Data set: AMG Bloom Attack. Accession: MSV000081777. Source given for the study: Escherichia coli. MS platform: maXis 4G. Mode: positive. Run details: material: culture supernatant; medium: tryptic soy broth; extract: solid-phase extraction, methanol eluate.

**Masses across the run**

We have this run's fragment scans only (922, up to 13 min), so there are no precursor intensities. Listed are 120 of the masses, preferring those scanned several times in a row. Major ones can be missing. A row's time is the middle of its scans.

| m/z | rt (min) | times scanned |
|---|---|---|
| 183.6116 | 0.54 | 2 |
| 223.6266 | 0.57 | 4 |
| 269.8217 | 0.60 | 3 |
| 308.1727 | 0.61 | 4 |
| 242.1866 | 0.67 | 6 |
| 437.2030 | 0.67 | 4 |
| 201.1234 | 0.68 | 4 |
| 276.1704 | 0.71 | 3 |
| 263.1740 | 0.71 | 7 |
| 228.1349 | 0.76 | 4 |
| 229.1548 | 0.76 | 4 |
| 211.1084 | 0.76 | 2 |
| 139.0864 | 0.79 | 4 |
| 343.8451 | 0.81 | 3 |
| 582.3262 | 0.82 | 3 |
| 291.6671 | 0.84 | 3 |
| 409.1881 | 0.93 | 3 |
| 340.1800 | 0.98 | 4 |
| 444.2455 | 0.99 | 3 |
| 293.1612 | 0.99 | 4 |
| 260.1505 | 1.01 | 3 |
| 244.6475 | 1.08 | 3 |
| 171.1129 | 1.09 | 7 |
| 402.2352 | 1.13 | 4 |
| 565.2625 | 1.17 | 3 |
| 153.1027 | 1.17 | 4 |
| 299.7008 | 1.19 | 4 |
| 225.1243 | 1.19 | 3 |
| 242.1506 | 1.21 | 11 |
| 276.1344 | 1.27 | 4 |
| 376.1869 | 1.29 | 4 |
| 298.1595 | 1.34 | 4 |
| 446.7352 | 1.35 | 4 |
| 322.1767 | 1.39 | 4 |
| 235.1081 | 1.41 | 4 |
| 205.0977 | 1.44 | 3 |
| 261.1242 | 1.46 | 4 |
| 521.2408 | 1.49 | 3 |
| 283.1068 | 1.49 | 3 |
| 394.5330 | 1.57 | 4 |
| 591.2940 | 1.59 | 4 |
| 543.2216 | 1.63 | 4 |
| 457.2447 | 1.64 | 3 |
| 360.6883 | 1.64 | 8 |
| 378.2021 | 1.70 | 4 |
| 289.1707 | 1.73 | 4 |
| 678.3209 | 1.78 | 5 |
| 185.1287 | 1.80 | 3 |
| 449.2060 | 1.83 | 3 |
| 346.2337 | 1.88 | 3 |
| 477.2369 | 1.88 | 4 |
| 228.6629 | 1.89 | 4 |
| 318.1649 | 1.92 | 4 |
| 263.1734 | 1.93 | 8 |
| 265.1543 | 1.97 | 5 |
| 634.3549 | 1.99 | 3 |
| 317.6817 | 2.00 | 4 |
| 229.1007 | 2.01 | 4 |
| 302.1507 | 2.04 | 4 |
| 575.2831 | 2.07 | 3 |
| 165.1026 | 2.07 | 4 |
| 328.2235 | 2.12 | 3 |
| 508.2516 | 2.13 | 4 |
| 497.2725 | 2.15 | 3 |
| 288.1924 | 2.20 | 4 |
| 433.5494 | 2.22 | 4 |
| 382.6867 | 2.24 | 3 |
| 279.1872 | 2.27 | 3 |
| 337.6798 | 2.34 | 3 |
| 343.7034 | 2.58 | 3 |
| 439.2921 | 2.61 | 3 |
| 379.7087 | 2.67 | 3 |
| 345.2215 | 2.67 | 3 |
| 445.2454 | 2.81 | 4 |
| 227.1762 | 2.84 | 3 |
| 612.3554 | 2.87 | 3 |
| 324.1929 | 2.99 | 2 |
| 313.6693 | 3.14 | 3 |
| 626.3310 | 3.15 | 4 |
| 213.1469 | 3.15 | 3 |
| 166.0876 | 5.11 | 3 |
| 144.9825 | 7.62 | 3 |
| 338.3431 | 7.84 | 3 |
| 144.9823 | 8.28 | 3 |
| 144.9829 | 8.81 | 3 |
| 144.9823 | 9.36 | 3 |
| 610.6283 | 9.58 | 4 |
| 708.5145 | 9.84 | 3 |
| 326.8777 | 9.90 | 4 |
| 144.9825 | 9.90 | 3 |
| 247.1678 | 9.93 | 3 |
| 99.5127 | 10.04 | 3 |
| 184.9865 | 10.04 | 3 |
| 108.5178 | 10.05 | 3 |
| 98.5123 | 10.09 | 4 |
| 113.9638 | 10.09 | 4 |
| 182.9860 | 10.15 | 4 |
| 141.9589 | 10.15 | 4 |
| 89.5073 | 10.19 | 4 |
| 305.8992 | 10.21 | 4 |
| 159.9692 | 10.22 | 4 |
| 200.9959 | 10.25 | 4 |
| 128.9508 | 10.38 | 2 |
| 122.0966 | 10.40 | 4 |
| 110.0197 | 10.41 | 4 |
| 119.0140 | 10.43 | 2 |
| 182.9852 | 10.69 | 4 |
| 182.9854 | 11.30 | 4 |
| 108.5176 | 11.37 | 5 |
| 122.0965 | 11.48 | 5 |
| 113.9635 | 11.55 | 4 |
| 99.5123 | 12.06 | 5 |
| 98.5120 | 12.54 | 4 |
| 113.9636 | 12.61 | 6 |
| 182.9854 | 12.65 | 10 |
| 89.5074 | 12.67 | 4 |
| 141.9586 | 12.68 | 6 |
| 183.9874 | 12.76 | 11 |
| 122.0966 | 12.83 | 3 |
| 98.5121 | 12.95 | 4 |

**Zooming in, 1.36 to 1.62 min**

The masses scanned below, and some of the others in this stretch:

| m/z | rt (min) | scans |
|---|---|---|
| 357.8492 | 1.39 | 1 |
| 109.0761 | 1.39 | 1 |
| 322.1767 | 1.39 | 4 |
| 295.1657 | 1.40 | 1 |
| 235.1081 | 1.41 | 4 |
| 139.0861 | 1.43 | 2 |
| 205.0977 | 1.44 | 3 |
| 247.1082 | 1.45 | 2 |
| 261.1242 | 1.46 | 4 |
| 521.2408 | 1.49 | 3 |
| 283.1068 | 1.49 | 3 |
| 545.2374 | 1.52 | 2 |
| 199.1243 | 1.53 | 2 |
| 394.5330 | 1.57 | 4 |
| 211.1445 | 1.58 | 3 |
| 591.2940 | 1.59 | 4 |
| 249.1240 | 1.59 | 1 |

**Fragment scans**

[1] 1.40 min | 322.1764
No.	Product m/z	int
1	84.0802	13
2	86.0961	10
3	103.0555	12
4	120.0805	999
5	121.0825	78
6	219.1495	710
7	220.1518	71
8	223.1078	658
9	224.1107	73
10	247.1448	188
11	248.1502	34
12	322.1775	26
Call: Likely Val-Phe-Gly, CC(C)C(N)C(=O)NC(Cc1ccccc1)C(=O)NCC(=O)O or a close isomer (C16H23N3O4, [M+H]+). Likely class: Polypeptides.
Peak formulas, by exact mass:
- 120.0805 C8H10N+
- 219.1495 C13H19N2O+
- 223.1078 C11H15N2O3+ (C5H9NO lost)
- 247.1448 C14H19N2O2+ (C2H5NO2 lost)
- 322.1775 precursor

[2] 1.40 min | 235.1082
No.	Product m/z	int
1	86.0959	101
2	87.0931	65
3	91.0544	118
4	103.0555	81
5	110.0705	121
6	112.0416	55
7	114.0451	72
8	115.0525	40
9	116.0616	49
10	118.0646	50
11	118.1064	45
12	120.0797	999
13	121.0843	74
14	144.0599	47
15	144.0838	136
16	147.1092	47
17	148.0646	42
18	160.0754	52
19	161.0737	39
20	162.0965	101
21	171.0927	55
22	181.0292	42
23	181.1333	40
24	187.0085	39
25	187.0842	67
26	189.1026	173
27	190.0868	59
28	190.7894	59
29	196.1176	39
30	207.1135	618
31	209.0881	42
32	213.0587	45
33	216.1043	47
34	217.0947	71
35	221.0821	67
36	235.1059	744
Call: Likely CYCLO(-PHE-SER), O=C1NC(Cc2ccccc2)C(=O)NC1CO or a close isomer (C12H14N2O3, [M+H]+). Likely class: Carboxylic acids and derivatives.
Peak formulas, by exact mass:
- 87.0931 C4H11N2+
- 91.0544 C7H7+
- 103.0555 C8H7+
- 115.0525 C9H7+
- 118.0646 C8H8N+
- 120.0797 C8H10N+
- 160.0754 C10H10NO+ (C2H5NO2 lost)
- 171.0927 C11H11N2+ (CH2O2 + H2O lost)
- 187.0842 C11H11N2O+ (CH4O2 lost)
- 189.1026 C11H13N2O+ (CH2O2 lost)
- 190.0868 C11H12NO2+ (CH3NO lost)
- 207.1135 C11H15N2O2+ (CO lost)
- 217.0947 C12H13N2O2+ (H2O lost)
- 235.1059 precursor

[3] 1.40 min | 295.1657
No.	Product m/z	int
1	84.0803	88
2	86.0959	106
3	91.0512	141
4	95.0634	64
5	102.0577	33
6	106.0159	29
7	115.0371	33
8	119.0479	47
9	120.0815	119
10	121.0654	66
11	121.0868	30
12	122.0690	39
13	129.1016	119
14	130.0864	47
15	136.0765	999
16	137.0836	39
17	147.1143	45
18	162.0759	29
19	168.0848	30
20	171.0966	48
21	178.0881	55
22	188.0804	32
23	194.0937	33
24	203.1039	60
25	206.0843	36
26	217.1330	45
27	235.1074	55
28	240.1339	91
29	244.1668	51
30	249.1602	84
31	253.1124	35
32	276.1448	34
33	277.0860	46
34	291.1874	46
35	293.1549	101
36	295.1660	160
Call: Likely H-Tyr-Leu-OH, CC(C)CC(NC(=O)C(N)Cc1ccc(O)cc1)C(=O)O or a close isomer (C15H22N2O4, [M+H]+). Likely class: Carboxylic acids and derivatives.
Peak formulas, by exact mass:
- 84.0803 C5H10N+
- 86.0959 C5H12N+
- 91.0512 C2H7N2O2+
- 119.0479 C8H7O+
- 120.0815 C8H10N+
- 121.0654 C8H9O+
- 129.1016 C6H13N2O+
- 130.0864 C6H12NO2+
- 136.0765 C8H10NO+
- 203.1039 C8H15N2O4+ (C7H8 lost)
- 217.1330 C13H17N2O+ (C2H6O3 lost)
- 235.1074 C12H15N2O3+ (C3H8O lost)
- 249.1602 C14H21N2O2+ (CH2O2 lost)
- 295.1660 precursor
Ranked candidates for C15H22N2O4 [M+H]+:
- H-Tyr-Ile-OH, CCC(C)C(NC(=O)C(N)Cc1ccc(O)cc1)C(=O)O: 0.07
- H-Tyr-Leu-OH, CC(C)CC(NC(=O)C(N)Cc1ccc(O)cc1)C(=O)O: 0.07
- other: 0.86

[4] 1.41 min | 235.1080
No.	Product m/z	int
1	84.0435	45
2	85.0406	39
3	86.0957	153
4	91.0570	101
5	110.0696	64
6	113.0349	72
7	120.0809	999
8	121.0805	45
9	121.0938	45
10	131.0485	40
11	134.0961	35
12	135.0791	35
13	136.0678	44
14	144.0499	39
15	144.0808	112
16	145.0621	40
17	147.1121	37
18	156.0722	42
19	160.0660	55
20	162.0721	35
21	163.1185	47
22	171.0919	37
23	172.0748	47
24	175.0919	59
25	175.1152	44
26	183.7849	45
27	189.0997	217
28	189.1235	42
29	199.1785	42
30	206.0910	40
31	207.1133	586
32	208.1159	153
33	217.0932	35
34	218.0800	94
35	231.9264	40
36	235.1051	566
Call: Likely CYCLO(-PHE-SER), O=C1NC(Cc2ccccc2)C(=O)NC1CO or a close isomer (C12H14N2O3, [M+H]+). Likely class: Carboxylic acids and derivatives.
Peak formulas, by exact mass:
- 84.0435 C4H6NO+
- 113.0349 C4H5N2O2+
- 120.0809 C8H10N+
- 131.0485 C9H7O+
- 144.0808 C10H10N+ (C2H5NO3 lost)
- 145.0621 C5H9N2O3+ (C7H6 lost)
- 172.0748 C11H10NO+ (CH5NO2 lost)
- 207.1133 C11H15N2O2+ (CO lost)
- 218.0800 C12H12NO3+ (NH3 lost)
- 235.1051 precursor

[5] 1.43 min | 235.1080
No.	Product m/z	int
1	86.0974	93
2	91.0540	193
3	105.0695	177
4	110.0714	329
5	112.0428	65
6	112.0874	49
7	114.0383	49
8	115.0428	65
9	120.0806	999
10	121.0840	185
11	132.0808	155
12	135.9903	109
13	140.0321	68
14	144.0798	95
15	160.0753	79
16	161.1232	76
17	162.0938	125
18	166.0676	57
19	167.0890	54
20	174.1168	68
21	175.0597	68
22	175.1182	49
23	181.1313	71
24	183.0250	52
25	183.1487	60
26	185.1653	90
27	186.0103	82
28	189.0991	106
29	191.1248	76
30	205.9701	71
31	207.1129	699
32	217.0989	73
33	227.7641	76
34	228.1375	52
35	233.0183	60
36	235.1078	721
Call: [M+H]+ of C12H14N2O3; a weak lead is CYCLO(-PHE-SER), O=C1NC(Cc2ccccc2)C(=O)NC1CO or something close to it.
Peak formulas, by exact mass:
- 91.0540 C7H7+
- 105.0695 C8H9+
- 120.0806 C8H10N+
- 132.0808 C9H10N+
- 144.0798 C10H10N+ (C2H5NO3 lost)
- 160.0753 C10H10NO+ (C2H5NO2 lost)
- 207.1129 C11H15N2O2+ (CO lost)
- 217.0989 C12H13N2O2+ (H2O lost)
- 235.1078 precursor

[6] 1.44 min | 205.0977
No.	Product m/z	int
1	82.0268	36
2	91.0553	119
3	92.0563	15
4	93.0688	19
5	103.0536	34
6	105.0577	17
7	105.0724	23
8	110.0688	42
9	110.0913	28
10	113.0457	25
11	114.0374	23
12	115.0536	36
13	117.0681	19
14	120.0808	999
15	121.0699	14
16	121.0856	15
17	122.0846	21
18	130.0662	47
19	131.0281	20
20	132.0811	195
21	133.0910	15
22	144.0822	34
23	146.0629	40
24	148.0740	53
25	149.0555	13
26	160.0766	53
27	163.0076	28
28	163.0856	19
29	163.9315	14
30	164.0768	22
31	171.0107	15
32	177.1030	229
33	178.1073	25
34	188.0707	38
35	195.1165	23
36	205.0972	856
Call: [M+H]+ of C11H12N2O2; a weak lead is O=C1CNC(=O)C(Cc2ccccc2)N1 or something close to it. Likely class: Carboxylic acids and derivatives.
Peak formulas, by exact mass:
- 91.0553 C7H7+
- 120.0808 C8H10N+ (C3H3NO2 lost)
- 130.0662 C9H8N+ (C2H5NO2 lost)
- 132.0811 C9H10N+ (C2H3NO2 lost)
- 148.0740 C9H10NO+ (C2H3NO lost)
- 160.0766 C10H10NO+ (CH3NO lost)
- 177.1030 C10H13N2O+ (CO lost)
- 205.0972 precursor

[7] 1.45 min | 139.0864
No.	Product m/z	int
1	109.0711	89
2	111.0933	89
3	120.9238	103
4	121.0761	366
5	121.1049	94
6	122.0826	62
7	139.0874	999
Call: C7H11N2O+; most likely C7H10N2O as [M+H]+. No structure assigned. A better scan would help confirm this.
Peak formulas, by exact mass:
- 121.0761 C7H9N2+ (H2O lost)
- 139.0874 precursor
Ranked candidates for C7H10N2O [M+H]+:
- 2-(3-methylpyrazin-2-yl)ethanol, Cc1nccnc1CCO: 0.27
- 2-(6-methylpyrazin-2-yl)ethanol, Cc1cncc(CCO)n1: 0.19
- 2-(5-methylpyrazin-2-yl)ethanol, Cc1cnc(CCO)cn1: 0.04
- 3-(2-methyl-1H-imidazol-5-yl)prop-2-en-1-ol, Cc1ncc(C=CCO)[nH]1: 0.03
- other: 0.47

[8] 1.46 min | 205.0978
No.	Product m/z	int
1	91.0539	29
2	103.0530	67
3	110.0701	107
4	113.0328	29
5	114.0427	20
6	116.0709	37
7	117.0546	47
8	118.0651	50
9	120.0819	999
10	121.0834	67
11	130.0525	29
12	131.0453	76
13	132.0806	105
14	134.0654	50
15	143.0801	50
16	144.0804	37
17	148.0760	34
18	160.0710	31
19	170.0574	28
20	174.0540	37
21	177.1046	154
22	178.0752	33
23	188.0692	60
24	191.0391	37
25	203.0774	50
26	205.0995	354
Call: [M+H]+ of C11H12N2O2; a weak lead is O=C1CNC(=O)C(Cc2ccccc2)N1 or something close to it. Likely class: Carboxylic acids and derivatives.
Peak formulas, by exact mass:
- 103.0530 C8H7+
- 118.0651 C8H8N+ (C3H5NO2 lost)
- 120.0819 C8H10N+ (C3H3NO2 lost)
- 132.0806 C9H10N+ (C2H3NO2 lost)
- 188.0692 C11H10NO2+ (NH3 lost)

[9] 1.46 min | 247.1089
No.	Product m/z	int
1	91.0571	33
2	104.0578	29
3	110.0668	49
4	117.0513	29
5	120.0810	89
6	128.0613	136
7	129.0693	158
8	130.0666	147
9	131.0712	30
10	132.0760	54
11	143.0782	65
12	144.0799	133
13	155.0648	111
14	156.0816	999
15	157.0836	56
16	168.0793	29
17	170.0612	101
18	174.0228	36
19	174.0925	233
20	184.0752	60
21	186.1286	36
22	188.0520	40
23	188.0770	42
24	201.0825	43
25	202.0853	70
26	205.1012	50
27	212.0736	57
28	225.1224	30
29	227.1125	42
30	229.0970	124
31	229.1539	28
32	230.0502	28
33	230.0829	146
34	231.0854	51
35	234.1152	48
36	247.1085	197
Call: C13H15N2O3+; most likely C13H14N2O3 as [M+H]+. No structure assigned. A better scan would help confirm this.
Peak formulas, by exact mass:
- 120.0810 C8H10N+
- 129.0693 C10H9+
- 144.0799 C10H10N+
- 156.0816 C11H10N+ (C2H5NO3 lost)
- 170.0612 C11H8NO+ (C2H7NO2 lost)
- 174.0925 C11H12NO+ (C2H3NO2 lost)
- 184.0752 C12H10NO+ (CH5NO2 lost)
- 202.0853 C12H12NO2+ (CH3NO lost)
- 229.0970 C13H13N2O2+ (H2O lost)
- 230.0829 C13H12NO3+ (NH3 lost)
- 247.1085 precursor
Ranked candidates for C13H14N2O3 [M+H]+:
- O=C(O)C1Cc2c([nH]c3ccccc23)C(CO)N1: 0.34
- 3-(3-acetylindol-3-yl)-2-aminopropanoic acid, CC(=O)C1(CC(N)C(=O)O)C=Nc2ccccc21: 0.07
- 2-amino-5-(1H-indol-3-yl)-4-oxopentanoic acid, NC(CC(=O)Cc1c[nH]c2ccccc12)C(=O)O: 0.06
- N-Acetyltryptophan, CC(=O)NC(Cc1c[nH]c2ccccc12)C(=O)O: 0.05
- other: 0.48

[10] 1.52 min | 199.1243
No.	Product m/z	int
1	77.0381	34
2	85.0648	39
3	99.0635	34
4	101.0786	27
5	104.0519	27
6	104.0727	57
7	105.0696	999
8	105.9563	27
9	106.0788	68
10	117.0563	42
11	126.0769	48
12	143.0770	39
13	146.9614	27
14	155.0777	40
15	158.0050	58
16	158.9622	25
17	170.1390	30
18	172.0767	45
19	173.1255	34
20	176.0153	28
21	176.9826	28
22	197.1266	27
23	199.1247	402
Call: C13H15N2+; most likely C13H14N2 as [M+H]+. No structure assigned. A better scan would help confirm this.
Peak formulas, by exact mass:
- 105.0696 C8H9+ (C5H6N2 lost)
- 199.1247 precursor
Ranked candidates:
- 1-[(3-methylphenyl)methyl]pyridin-4-imine, Cc1cccc(Cn2ccc(=N)cc2)c1 as [M+H]+: 0.10
- 1-[(3-methylphenyl)methyl]pyridin-1-ium-2-amine, Cc1cccc(C[n+]2ccccc2N)c1 as [M]+: 0.07
- 1-[(4-methylphenyl)methyl]pyridin-4-imine, Cc1ccc(Cn2ccc(=N)cc2)cc1 as [M+H]+: 0.07
- 1-[(2-methylphenyl)methyl]pyridin-4-imine, Cc1ccccc1Cn1ccc(=N)cc1 as [M+H]+: 0.05
- other: 0.71

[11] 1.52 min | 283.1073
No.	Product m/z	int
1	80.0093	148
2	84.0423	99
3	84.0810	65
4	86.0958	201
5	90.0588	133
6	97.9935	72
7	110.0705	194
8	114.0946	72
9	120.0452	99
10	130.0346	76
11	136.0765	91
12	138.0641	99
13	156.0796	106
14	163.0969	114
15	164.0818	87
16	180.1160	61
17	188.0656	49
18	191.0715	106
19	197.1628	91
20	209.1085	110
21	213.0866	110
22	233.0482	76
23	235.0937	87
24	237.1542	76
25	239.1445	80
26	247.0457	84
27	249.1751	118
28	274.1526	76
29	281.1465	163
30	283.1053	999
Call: Likely cyclo(tyrosyl-prolyl), O=C1NC(Cc2ccc(O)cc2)C(=O)N2CCCC12 or a close isomer (C14H16N2O3, [M+Na]+). Another ion of the same compound would help confirm this.
Peak formulas, by exact mass:
- 80.0093 C2H3NNaO+
- 84.0423 C2H7NNaO+
- 84.0810 C5H10N+
- 86.0958 C5H12N+
- 120.0452 C7H6NO+
- 136.0765 C8H10NO+
- 191.0715 C11H11O3+ (C3H5N2Na lost)
- 209.1085 C14H13N2+
- 213.0866 C12H14NaO2+ (C2H2N2O lost)
- 283.1053 precursor

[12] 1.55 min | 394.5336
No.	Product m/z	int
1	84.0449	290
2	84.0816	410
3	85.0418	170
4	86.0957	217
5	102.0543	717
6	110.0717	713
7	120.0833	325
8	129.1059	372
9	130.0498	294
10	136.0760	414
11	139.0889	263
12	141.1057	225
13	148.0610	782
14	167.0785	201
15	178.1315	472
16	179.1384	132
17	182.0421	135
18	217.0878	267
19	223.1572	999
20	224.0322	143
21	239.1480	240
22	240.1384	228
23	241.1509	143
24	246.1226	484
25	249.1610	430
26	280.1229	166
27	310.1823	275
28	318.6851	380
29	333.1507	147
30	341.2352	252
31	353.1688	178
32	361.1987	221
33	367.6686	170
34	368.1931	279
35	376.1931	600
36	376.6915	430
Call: Low-mass fragments fit 102.0543 C4H8NO2+, 86.0957 C5H12N+, 84.0816 C5H10N+, 84.0449 C4H6NO+.

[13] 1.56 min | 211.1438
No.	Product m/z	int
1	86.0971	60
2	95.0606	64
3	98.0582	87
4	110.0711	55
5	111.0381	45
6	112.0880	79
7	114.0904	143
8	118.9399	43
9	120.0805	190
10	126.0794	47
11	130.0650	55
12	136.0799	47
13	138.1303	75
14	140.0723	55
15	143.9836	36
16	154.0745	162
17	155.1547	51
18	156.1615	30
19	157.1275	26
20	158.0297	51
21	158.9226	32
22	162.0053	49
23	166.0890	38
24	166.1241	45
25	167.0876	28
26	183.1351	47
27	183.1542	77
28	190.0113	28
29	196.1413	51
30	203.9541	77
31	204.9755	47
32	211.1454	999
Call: [M+H]+ of C11H18N2O2; a weak lead is Cyclo(proline-leucine), CC(C)CC1NC(=O)C2CCCN2C1=O or something close to it.
Peak formulas, by exact mass:
- 86.0971 C5H12N+
- 95.0606 C5H7N2+
- 98.0582 C5H8NO+
- 114.0904 C6H12NO+ (C5H7NO lost)
- 120.0805 C8H10N+ (C3H9NO2 lost)
- 130.0650 C9H8N+
- 155.1547 C9H19N2+ (C2O2 lost)
- 211.1454 precursor

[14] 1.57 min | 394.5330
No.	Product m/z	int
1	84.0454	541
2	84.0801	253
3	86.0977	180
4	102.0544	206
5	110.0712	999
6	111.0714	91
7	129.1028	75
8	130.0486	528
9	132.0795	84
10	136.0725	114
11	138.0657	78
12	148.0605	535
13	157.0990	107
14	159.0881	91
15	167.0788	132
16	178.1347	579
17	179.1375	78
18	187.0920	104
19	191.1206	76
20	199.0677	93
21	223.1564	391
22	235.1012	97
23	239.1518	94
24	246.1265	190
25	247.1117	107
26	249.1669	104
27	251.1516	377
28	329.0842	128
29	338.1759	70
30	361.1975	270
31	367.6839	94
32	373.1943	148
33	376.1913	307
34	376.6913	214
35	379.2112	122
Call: Low-mass fragments fit 102.0544 C4H8NO2+, 86.0977 C5H12N+, 84.0801 C5H10N+, 84.0454 C4H6NO+.

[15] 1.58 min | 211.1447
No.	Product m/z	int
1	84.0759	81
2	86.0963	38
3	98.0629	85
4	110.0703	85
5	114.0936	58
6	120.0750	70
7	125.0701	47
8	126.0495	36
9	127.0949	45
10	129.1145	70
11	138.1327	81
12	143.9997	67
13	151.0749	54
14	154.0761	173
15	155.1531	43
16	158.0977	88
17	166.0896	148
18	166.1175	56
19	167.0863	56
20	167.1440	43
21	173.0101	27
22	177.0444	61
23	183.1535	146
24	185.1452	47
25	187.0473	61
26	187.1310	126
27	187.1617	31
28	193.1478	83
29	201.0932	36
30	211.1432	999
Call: Best ion formula, uncertain: C11H19N2O2+.

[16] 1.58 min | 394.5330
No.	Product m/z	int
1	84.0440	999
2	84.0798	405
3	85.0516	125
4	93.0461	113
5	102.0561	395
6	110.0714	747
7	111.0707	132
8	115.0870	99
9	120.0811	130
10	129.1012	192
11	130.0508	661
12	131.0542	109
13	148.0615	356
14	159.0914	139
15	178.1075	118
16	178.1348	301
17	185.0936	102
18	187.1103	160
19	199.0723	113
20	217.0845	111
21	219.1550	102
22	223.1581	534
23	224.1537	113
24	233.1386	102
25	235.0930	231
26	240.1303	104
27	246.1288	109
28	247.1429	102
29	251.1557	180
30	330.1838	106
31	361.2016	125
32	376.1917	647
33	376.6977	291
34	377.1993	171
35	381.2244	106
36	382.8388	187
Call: Low-mass fragments fit 120.0811 C8H10N+, 115.0870 C5H11N2O+, 102.0561 C4H8NO2+, 84.0798 C5H10N+.

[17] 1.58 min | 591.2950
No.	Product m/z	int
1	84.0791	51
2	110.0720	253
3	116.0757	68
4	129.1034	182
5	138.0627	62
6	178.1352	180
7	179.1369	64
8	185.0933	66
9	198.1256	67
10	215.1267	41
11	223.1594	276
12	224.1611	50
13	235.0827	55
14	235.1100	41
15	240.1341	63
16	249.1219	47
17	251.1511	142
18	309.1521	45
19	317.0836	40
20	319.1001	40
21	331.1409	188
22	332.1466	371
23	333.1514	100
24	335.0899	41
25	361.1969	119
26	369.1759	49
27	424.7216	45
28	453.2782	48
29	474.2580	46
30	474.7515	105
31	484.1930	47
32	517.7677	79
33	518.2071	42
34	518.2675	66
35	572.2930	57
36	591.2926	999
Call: Low-mass fragments fit 129.1034 C6H13N2O+, 84.0791 C5H10N+.

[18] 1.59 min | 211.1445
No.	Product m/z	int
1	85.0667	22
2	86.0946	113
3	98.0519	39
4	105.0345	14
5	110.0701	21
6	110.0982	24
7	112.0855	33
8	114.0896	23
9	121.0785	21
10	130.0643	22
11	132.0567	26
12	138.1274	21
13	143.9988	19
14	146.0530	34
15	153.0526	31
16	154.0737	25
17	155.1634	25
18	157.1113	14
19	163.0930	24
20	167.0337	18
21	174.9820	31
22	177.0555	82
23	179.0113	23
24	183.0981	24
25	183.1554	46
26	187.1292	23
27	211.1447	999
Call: Best ion formula, uncertain: C11H19N2O2+.

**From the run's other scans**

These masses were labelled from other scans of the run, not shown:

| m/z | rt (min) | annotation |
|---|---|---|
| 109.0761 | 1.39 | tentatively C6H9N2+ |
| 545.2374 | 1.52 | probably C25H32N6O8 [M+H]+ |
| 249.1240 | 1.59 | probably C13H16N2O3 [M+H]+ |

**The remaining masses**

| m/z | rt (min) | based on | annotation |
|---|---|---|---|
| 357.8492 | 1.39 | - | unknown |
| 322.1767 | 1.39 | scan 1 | likely Val-Phe-Gly or an isomer, C16H23N3O4 [M+H]+ |
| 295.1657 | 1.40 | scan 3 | likely H-Tyr-Leu-OH or an isomer, C15H22N2O4 [M+H]+ |
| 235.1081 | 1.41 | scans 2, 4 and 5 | likely CYCLO(-PHE-SER) or an isomer, C12H14N2O3 [M+H]+ |
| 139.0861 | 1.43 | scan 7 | probably C7H10N2O [M+H]+ |
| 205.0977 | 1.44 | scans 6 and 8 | tentatively O=C1CNC(=O)C(Cc2ccccc2)N1 or an isomer, C11H12N2O2 [M+H]+ |
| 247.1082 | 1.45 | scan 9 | probably C13H14N2O3 [M+H]+ |
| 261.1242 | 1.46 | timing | probably [M+H]+ of the molecule that gives 283.1068 (likely cyclo(tyrosyl-prolyl) or an isomer) |
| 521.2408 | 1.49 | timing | probably [2M+H]+ of the molecule that gives 283.1068 (likely cyclo(tyrosyl-prolyl) or an isomer) |
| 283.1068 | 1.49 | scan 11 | likely cyclo(tyrosyl-prolyl) or an isomer, C14H16N2O3 [M+Na]+ |
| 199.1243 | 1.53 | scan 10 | probably C13H14N2 [M+H]+ |
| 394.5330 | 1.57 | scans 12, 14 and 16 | unknown |
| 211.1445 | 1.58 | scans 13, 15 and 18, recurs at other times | tentatively Cyclo(proline-leucine) or an isomer, C11H18N2O2 [M+H]+ (perhaps background, or a peak's tail) |
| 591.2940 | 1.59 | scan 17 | unknown |

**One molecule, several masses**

- At 1.49 min, 3 masses probably come from one molecule, likely cyclo(tyrosyl-prolyl) or an isomer (C14H16N2O3): 283.1068 [M+Na]+, 261.1242 [M+H]+ and 521.2408 [2M+H]+.